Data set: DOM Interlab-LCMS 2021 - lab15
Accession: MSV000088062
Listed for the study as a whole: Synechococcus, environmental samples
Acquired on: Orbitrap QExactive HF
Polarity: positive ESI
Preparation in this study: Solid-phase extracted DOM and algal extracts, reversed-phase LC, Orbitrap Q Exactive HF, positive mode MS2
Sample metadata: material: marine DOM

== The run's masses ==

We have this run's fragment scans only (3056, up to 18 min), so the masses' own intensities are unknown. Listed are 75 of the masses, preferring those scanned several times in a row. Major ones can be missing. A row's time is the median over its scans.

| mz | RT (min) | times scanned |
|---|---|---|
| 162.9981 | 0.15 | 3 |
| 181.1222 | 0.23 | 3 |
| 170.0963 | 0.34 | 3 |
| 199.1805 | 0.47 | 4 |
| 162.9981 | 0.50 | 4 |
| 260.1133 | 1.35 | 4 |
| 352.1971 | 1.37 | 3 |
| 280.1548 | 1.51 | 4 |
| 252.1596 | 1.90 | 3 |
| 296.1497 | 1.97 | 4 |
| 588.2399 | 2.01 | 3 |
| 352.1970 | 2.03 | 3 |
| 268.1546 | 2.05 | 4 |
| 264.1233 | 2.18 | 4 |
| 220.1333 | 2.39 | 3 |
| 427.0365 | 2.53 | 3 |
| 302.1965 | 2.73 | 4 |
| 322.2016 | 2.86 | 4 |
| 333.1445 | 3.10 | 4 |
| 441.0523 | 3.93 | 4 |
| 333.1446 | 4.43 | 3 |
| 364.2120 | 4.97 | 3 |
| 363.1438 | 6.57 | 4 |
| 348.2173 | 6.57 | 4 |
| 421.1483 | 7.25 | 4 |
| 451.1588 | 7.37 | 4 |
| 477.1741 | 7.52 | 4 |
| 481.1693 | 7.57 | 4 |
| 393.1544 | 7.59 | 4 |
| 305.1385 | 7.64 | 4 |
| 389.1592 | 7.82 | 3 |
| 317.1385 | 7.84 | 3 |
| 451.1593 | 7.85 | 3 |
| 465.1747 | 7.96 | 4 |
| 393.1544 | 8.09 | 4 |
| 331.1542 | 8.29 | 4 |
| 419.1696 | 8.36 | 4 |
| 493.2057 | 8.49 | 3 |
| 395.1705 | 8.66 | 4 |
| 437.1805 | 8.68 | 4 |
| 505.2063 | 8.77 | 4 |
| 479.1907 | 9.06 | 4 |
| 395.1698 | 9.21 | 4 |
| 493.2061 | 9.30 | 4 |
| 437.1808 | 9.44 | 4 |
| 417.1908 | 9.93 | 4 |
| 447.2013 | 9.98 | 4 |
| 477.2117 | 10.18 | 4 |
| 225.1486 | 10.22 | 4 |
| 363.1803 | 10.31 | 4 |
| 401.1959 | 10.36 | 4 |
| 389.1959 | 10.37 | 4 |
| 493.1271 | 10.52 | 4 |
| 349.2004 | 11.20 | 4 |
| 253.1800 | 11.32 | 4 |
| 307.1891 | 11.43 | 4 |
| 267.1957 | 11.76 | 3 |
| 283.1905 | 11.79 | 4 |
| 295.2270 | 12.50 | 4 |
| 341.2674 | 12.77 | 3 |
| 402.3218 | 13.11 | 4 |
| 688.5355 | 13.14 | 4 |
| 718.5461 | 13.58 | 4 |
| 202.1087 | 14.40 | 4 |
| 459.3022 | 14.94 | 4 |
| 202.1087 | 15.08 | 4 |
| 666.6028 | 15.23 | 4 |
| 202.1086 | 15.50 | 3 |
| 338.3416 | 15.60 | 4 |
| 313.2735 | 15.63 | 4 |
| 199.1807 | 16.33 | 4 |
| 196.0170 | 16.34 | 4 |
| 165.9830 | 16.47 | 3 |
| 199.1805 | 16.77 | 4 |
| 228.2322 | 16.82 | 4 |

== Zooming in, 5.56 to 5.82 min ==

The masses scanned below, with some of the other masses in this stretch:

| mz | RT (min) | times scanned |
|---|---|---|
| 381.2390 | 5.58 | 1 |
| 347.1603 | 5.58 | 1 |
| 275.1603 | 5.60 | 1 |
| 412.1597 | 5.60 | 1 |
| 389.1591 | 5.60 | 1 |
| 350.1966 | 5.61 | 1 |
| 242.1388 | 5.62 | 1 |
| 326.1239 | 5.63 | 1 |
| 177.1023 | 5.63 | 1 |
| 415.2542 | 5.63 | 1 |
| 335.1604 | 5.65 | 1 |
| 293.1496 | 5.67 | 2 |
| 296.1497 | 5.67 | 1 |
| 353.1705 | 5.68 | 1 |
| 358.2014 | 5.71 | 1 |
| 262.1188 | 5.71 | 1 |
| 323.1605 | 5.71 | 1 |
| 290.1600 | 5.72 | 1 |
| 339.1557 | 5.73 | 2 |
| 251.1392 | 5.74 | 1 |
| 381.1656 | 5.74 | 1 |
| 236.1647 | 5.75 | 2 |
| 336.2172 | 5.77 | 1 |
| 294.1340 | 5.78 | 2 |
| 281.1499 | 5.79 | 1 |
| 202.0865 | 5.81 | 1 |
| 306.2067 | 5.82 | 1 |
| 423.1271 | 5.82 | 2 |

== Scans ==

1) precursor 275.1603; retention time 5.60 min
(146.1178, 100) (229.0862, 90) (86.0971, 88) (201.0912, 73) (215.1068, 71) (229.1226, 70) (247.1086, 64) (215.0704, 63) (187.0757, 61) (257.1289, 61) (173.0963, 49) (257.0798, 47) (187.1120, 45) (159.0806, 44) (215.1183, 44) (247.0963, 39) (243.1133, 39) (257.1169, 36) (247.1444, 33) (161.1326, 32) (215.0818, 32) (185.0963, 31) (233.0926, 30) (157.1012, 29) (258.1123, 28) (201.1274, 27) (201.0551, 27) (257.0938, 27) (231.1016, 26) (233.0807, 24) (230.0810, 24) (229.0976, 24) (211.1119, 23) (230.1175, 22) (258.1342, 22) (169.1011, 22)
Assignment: Best ion formula, uncertain: C12H23N2O5+.

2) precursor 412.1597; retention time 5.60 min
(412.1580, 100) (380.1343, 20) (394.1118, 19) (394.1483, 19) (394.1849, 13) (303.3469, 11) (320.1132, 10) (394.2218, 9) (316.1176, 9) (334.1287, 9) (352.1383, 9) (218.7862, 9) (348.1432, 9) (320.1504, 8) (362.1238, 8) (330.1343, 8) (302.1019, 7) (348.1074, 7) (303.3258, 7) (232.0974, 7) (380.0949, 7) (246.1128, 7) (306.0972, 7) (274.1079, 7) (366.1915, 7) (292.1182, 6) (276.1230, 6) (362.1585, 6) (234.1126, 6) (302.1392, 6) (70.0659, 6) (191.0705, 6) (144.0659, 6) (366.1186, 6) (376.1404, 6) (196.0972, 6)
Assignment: Mass differences fit CH4O to 380.1343, 2 H2O to 376.1404, C2H6O to 366.1186, C6H12O6 to 232.0974. Small ions: 144.0659 C6H10NO3+, 70.0659 C4H8N+.

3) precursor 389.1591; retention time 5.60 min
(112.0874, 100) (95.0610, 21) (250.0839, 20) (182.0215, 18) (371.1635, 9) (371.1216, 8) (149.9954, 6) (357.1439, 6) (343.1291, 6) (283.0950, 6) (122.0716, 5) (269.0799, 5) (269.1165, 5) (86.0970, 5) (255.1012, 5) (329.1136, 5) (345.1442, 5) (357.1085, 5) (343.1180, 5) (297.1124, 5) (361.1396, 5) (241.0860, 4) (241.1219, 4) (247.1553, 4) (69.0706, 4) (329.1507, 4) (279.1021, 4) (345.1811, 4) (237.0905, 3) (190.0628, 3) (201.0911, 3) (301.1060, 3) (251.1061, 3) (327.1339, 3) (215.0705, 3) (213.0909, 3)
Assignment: Small ions: 122.0716 C6H8N3+, 112.0874 C5H10N3+, 95.0610 C5H7N2+, 86.0970 C5H12N+.

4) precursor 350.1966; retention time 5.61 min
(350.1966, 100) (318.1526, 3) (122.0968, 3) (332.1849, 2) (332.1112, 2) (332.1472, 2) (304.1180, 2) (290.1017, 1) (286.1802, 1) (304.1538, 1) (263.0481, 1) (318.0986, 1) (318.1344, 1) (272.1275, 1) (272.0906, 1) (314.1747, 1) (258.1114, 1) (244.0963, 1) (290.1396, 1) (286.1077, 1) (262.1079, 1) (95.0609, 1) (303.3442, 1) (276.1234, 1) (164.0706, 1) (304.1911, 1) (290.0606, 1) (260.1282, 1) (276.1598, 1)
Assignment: Best ion formula, uncertain: C19H28NO5+. A better scan would help confirm this.

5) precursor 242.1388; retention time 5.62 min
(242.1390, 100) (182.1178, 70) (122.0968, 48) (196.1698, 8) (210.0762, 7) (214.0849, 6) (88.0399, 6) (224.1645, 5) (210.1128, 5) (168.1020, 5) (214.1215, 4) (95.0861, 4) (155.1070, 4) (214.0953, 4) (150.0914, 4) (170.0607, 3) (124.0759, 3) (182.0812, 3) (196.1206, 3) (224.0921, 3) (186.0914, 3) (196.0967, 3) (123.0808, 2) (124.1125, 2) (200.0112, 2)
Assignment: Tentatively C=C(C)C1CNC(C(=O)OC)C1CC(=O)OC (C12H19NO4, [M+H]+). Confidence 0.59. Likely class: Carboxylic acids and derivatives.
Chance of each structure for C12H19NO4 [M+H]+: C=C(C)C1CNC(C(=O)OC)C1CC(=O)OC 0.59; other 0.41
Peaks: m/z 88.0399 C3H6NO2+; m/z 95.0861 C7H11+; m/z 122.0968 C8H12N+; m/z 124.0759 C7H10NO+; m/z 150.0914 C9H12NO+; m/z 155.1070 C9H15O2+; m/z 168.1020 C9H14NO2+; m/z 182.0812 C9H12NO3+; m/z 182.1178 C10H16NO2+; m/z 210.1128 C11H16NO3+; m/z 242.1390 precursor

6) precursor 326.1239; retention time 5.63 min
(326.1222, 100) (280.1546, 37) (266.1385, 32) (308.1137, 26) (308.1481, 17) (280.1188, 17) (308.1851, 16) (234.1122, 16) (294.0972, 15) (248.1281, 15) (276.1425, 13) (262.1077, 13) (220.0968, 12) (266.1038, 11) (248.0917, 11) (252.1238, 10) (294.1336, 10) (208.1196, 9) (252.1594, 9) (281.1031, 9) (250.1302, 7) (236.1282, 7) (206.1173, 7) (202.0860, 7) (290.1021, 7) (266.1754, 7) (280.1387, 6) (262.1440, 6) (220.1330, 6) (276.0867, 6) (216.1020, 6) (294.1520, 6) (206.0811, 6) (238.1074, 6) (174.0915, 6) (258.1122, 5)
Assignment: Ion formula C15H20NO7+; adduct and structure open. Confidence 0.96.
Peaks: m/z 174.0915 C11H12NO+; m/z 202.0860 C12H12NO2+; m/z 206.0811 C11H12NO3+; m/z 206.1173 C12H16NO2+; m/z 216.1020 C13H14NO2+; m/z 220.0968 C12H14NO3+; m/z 220.1330 C13H18NO2+; m/z 236.1282 C13H18NO3+; m/z 238.1074 C12H16NO4+; m/z 248.0917 C13H14NO4+; m/z 248.1281 C14H18NO3+; m/z 252.1238 C13H18NO4+; m/z 262.1077 C14H16NO4+; m/z 266.1038 C13H16NO5+; m/z 276.0867 C14H14NO5+; m/z 280.1188 C14H18NO5+; m/z 281.1031 C14H17O6+; m/z 290.1021 C15H16NO5+; m/z 294.0972 C14H16NO6+; m/z 308.1137 C15H18NO6+; m/z 326.1222 precursor

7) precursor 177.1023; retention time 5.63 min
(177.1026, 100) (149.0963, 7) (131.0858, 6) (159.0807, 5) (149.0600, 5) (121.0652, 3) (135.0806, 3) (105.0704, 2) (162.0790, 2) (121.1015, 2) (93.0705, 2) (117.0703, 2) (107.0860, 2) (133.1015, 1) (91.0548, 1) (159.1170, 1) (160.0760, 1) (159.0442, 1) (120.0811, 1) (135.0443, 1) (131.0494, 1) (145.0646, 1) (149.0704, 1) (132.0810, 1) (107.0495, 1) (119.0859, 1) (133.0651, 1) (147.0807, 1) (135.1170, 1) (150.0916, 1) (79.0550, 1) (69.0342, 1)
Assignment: Likely formula C10H12N2O ([M+H]+, ion C10H13N2O+).

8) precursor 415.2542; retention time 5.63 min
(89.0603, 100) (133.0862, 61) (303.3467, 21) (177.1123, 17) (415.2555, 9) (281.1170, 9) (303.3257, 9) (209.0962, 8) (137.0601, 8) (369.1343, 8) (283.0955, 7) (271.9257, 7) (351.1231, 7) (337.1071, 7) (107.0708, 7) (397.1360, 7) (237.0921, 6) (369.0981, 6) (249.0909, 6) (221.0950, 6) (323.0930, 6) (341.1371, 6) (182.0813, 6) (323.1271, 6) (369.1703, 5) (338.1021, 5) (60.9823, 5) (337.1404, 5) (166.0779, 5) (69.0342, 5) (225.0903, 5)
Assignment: [M+H]+ of C18H38O10, probably Nonaethylene glycol, OCCOCCOCCOCCOCCOCCOCCOCCOCCO. Confidence 0.83.
Chance of each structure for C18H38O10 [M+H]+: Nonaethylene glycol, OCCOCCOCCOCCOCCOCCOCCOCCOCCO 0.83; COCOCOCCCOCOCCCOCOCCCOCCOCCO 0.03; other 0.14
Peaks: m/z 69.0342 C4H5O+; m/z 89.0603 C4H9O2+; m/z 107.0708 C4H11O3+; m/z 133.0862 C6H13O3+; m/z 137.0601 C8H9O2+; m/z 177.1123 C8H17O4+; m/z 209.0962 C15H13O+; m/z 415.2555 precursor

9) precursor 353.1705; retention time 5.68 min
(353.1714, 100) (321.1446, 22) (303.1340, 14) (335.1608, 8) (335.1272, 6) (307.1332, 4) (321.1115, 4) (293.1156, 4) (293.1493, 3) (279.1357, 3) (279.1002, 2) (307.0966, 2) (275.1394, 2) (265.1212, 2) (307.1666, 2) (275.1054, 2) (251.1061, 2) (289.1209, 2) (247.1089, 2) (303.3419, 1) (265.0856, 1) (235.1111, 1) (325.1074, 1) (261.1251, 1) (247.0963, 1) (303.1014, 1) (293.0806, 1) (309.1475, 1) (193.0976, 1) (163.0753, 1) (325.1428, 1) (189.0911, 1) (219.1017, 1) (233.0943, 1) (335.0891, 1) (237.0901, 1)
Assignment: Best ion formula, uncertain: C17H25N2O6+. This ion alone may not settle the call. Confidence 0.81.
Peaks: m/z 163.0753 C10H11O2+; m/z 189.0911 C12H13O2+; m/z 193.0976 C10H13N2O2+; m/z 219.1017 C13H15O3+; m/z 247.0963 C14H15O4+; m/z 247.1089 C13H15N2O3+; m/z 261.1251 C14H17N2O3+; m/z 275.1394 C15H19N2O3+; m/z 279.1357 C14H19N2O4+; m/z 303.1340 C16H19N2O4+; m/z 307.1666 C16H23N2O4+; m/z 321.1446 C16H21N2O5+; m/z 335.1608 C17H23N2O5+; m/z 353.1714 precursor

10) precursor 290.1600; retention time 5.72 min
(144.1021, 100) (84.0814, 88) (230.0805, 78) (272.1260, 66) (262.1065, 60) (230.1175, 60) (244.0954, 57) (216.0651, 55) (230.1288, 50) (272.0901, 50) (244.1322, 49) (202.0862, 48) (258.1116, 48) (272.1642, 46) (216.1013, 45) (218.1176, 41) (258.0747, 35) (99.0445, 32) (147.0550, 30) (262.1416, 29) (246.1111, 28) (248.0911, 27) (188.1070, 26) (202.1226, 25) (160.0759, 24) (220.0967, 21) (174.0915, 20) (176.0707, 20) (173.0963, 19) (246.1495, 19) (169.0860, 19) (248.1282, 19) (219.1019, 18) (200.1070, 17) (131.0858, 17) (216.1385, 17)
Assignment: Mass differences fit C6H10O4 to 144.1021. Small ions: 144.1021 C7H14NO2+, 99.0445 C5H7O2+, 84.0814 C5H10N+.

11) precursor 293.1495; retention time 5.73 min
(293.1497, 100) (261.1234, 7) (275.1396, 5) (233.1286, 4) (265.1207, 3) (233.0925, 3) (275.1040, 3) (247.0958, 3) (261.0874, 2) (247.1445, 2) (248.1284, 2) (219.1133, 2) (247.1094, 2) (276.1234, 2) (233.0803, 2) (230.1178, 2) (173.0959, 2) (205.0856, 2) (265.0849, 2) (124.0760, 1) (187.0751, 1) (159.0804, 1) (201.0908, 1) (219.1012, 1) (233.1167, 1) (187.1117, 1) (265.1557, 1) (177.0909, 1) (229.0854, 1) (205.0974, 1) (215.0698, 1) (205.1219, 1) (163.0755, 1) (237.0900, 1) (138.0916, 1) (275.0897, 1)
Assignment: Likely formula C15H20N2O4 ([M+H]+, ion C15H21N2O4+). Confidence 0.83.
Peaks: m/z 124.0760 C7H10NO+; m/z 138.0916 C8H12NO+; m/z 159.0804 C11H11O+; m/z 163.0755 C10H11O2+; m/z 173.0959 C12H13O+; m/z 177.0909 C11H13O2+; m/z 187.0751 C12H11O2+; m/z 187.1117 C13H15O+; m/z 201.0908 C13H13O2+; m/z 205.0856 C12H13O3+; m/z 205.0974 C11H13N2O2+; m/z 219.1133 C12H15N2O2+; m/z 230.1178 C14H16NO2+; m/z 233.0925 C12H13N2O3+; m/z 233.1286 C13H17N2O2+; m/z 247.1094 C13H15N2O3+; m/z 247.1445 C14H19N2O2+; m/z 248.1284 C14H18NO3+; m/z 261.1234 C14H17N2O3+; m/z 265.1557 C14H21N2O3+; m/z 275.1396 C15H19N2O3+; m/z 276.1234 C15H18NO4+; m/z 293.1497 precursor

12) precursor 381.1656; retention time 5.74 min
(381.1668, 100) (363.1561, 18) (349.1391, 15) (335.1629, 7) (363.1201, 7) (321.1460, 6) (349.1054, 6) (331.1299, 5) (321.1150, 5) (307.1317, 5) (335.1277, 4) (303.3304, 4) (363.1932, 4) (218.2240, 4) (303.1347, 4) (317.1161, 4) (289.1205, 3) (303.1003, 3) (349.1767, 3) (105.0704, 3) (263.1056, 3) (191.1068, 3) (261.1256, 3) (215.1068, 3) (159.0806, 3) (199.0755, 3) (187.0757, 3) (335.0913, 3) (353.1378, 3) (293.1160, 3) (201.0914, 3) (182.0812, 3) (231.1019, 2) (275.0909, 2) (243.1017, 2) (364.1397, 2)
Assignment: Best ion formula, uncertain: C18H25N2O7+. This ion alone may not settle the call.

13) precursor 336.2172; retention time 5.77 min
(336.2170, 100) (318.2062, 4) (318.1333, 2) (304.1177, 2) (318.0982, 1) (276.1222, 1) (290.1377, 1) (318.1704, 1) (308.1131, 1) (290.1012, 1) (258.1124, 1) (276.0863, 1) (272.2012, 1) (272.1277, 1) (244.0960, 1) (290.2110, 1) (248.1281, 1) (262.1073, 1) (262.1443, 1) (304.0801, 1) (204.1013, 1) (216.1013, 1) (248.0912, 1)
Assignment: Best ion formula, uncertain: C19H30NO4+.

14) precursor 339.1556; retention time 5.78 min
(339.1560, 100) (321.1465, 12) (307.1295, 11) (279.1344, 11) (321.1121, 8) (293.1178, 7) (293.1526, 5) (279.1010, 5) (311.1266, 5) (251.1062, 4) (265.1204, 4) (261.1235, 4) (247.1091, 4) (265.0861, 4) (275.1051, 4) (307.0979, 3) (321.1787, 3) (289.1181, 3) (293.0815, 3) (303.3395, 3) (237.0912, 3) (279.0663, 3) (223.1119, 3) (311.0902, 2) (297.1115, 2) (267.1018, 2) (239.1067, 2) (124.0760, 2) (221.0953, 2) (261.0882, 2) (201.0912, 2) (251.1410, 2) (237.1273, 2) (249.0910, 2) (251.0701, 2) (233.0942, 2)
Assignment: Ion formula C16H23N2O6+; adduct and structure open. This ion alone may not settle the call.

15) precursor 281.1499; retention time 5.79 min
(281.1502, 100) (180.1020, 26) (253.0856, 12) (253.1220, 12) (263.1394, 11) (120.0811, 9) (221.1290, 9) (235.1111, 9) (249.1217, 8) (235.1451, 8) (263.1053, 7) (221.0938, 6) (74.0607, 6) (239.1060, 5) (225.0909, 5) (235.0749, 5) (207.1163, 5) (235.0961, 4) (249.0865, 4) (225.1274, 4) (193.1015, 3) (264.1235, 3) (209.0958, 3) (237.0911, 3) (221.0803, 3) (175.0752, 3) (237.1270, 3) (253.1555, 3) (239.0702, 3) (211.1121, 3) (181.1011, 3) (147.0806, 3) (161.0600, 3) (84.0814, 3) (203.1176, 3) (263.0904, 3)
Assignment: Likely formula C14H20N2O4 ([M+H]+, ion C14H21N2O4+).

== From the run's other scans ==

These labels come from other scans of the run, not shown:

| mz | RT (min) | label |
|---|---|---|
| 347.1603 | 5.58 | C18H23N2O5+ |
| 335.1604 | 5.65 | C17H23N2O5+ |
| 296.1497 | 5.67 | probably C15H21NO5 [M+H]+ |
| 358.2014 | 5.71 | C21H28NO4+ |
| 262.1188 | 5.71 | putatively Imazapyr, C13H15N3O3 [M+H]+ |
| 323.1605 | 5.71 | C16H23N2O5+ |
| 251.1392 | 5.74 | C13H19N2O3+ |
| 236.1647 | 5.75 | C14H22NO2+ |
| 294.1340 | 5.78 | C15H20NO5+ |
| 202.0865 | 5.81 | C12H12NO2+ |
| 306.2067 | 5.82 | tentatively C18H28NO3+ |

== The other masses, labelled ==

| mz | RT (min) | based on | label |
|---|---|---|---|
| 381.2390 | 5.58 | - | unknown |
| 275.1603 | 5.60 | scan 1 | tentatively C12H23N2O5+ |
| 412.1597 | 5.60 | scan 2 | unknown |
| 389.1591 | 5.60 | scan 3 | unknown |
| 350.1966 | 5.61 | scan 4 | tentatively C19H28NO5+ |
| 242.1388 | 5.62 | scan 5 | tentatively C=C(C)C1CNC(C(=O)OC)C1CC(=O)OC, C12H19NO4 [M+H]+ |
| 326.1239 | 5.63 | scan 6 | C15H20NO7+ |
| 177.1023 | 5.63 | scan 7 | probably C10H12N2O [M+H]+ |
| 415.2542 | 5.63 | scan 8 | likely Nonaethylene glycol, C18H38O10 [M+H]+, usually a lab contaminant |
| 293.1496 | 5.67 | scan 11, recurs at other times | probably C15H20N2O4 [M+H]+ (perhaps background, or a peak's tail) |
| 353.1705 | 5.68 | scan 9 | tentatively C17H25N2O6+ |
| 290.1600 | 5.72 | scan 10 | unknown |
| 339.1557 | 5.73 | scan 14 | probably C16H23N2O6+ |
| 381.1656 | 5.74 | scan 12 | tentatively C18H25N2O7+ |
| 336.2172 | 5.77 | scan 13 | tentatively C19H30NO4+ |
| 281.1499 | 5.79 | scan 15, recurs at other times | probably C14H20N2O4 [M+H]+ (perhaps background, or a peak's tail) |
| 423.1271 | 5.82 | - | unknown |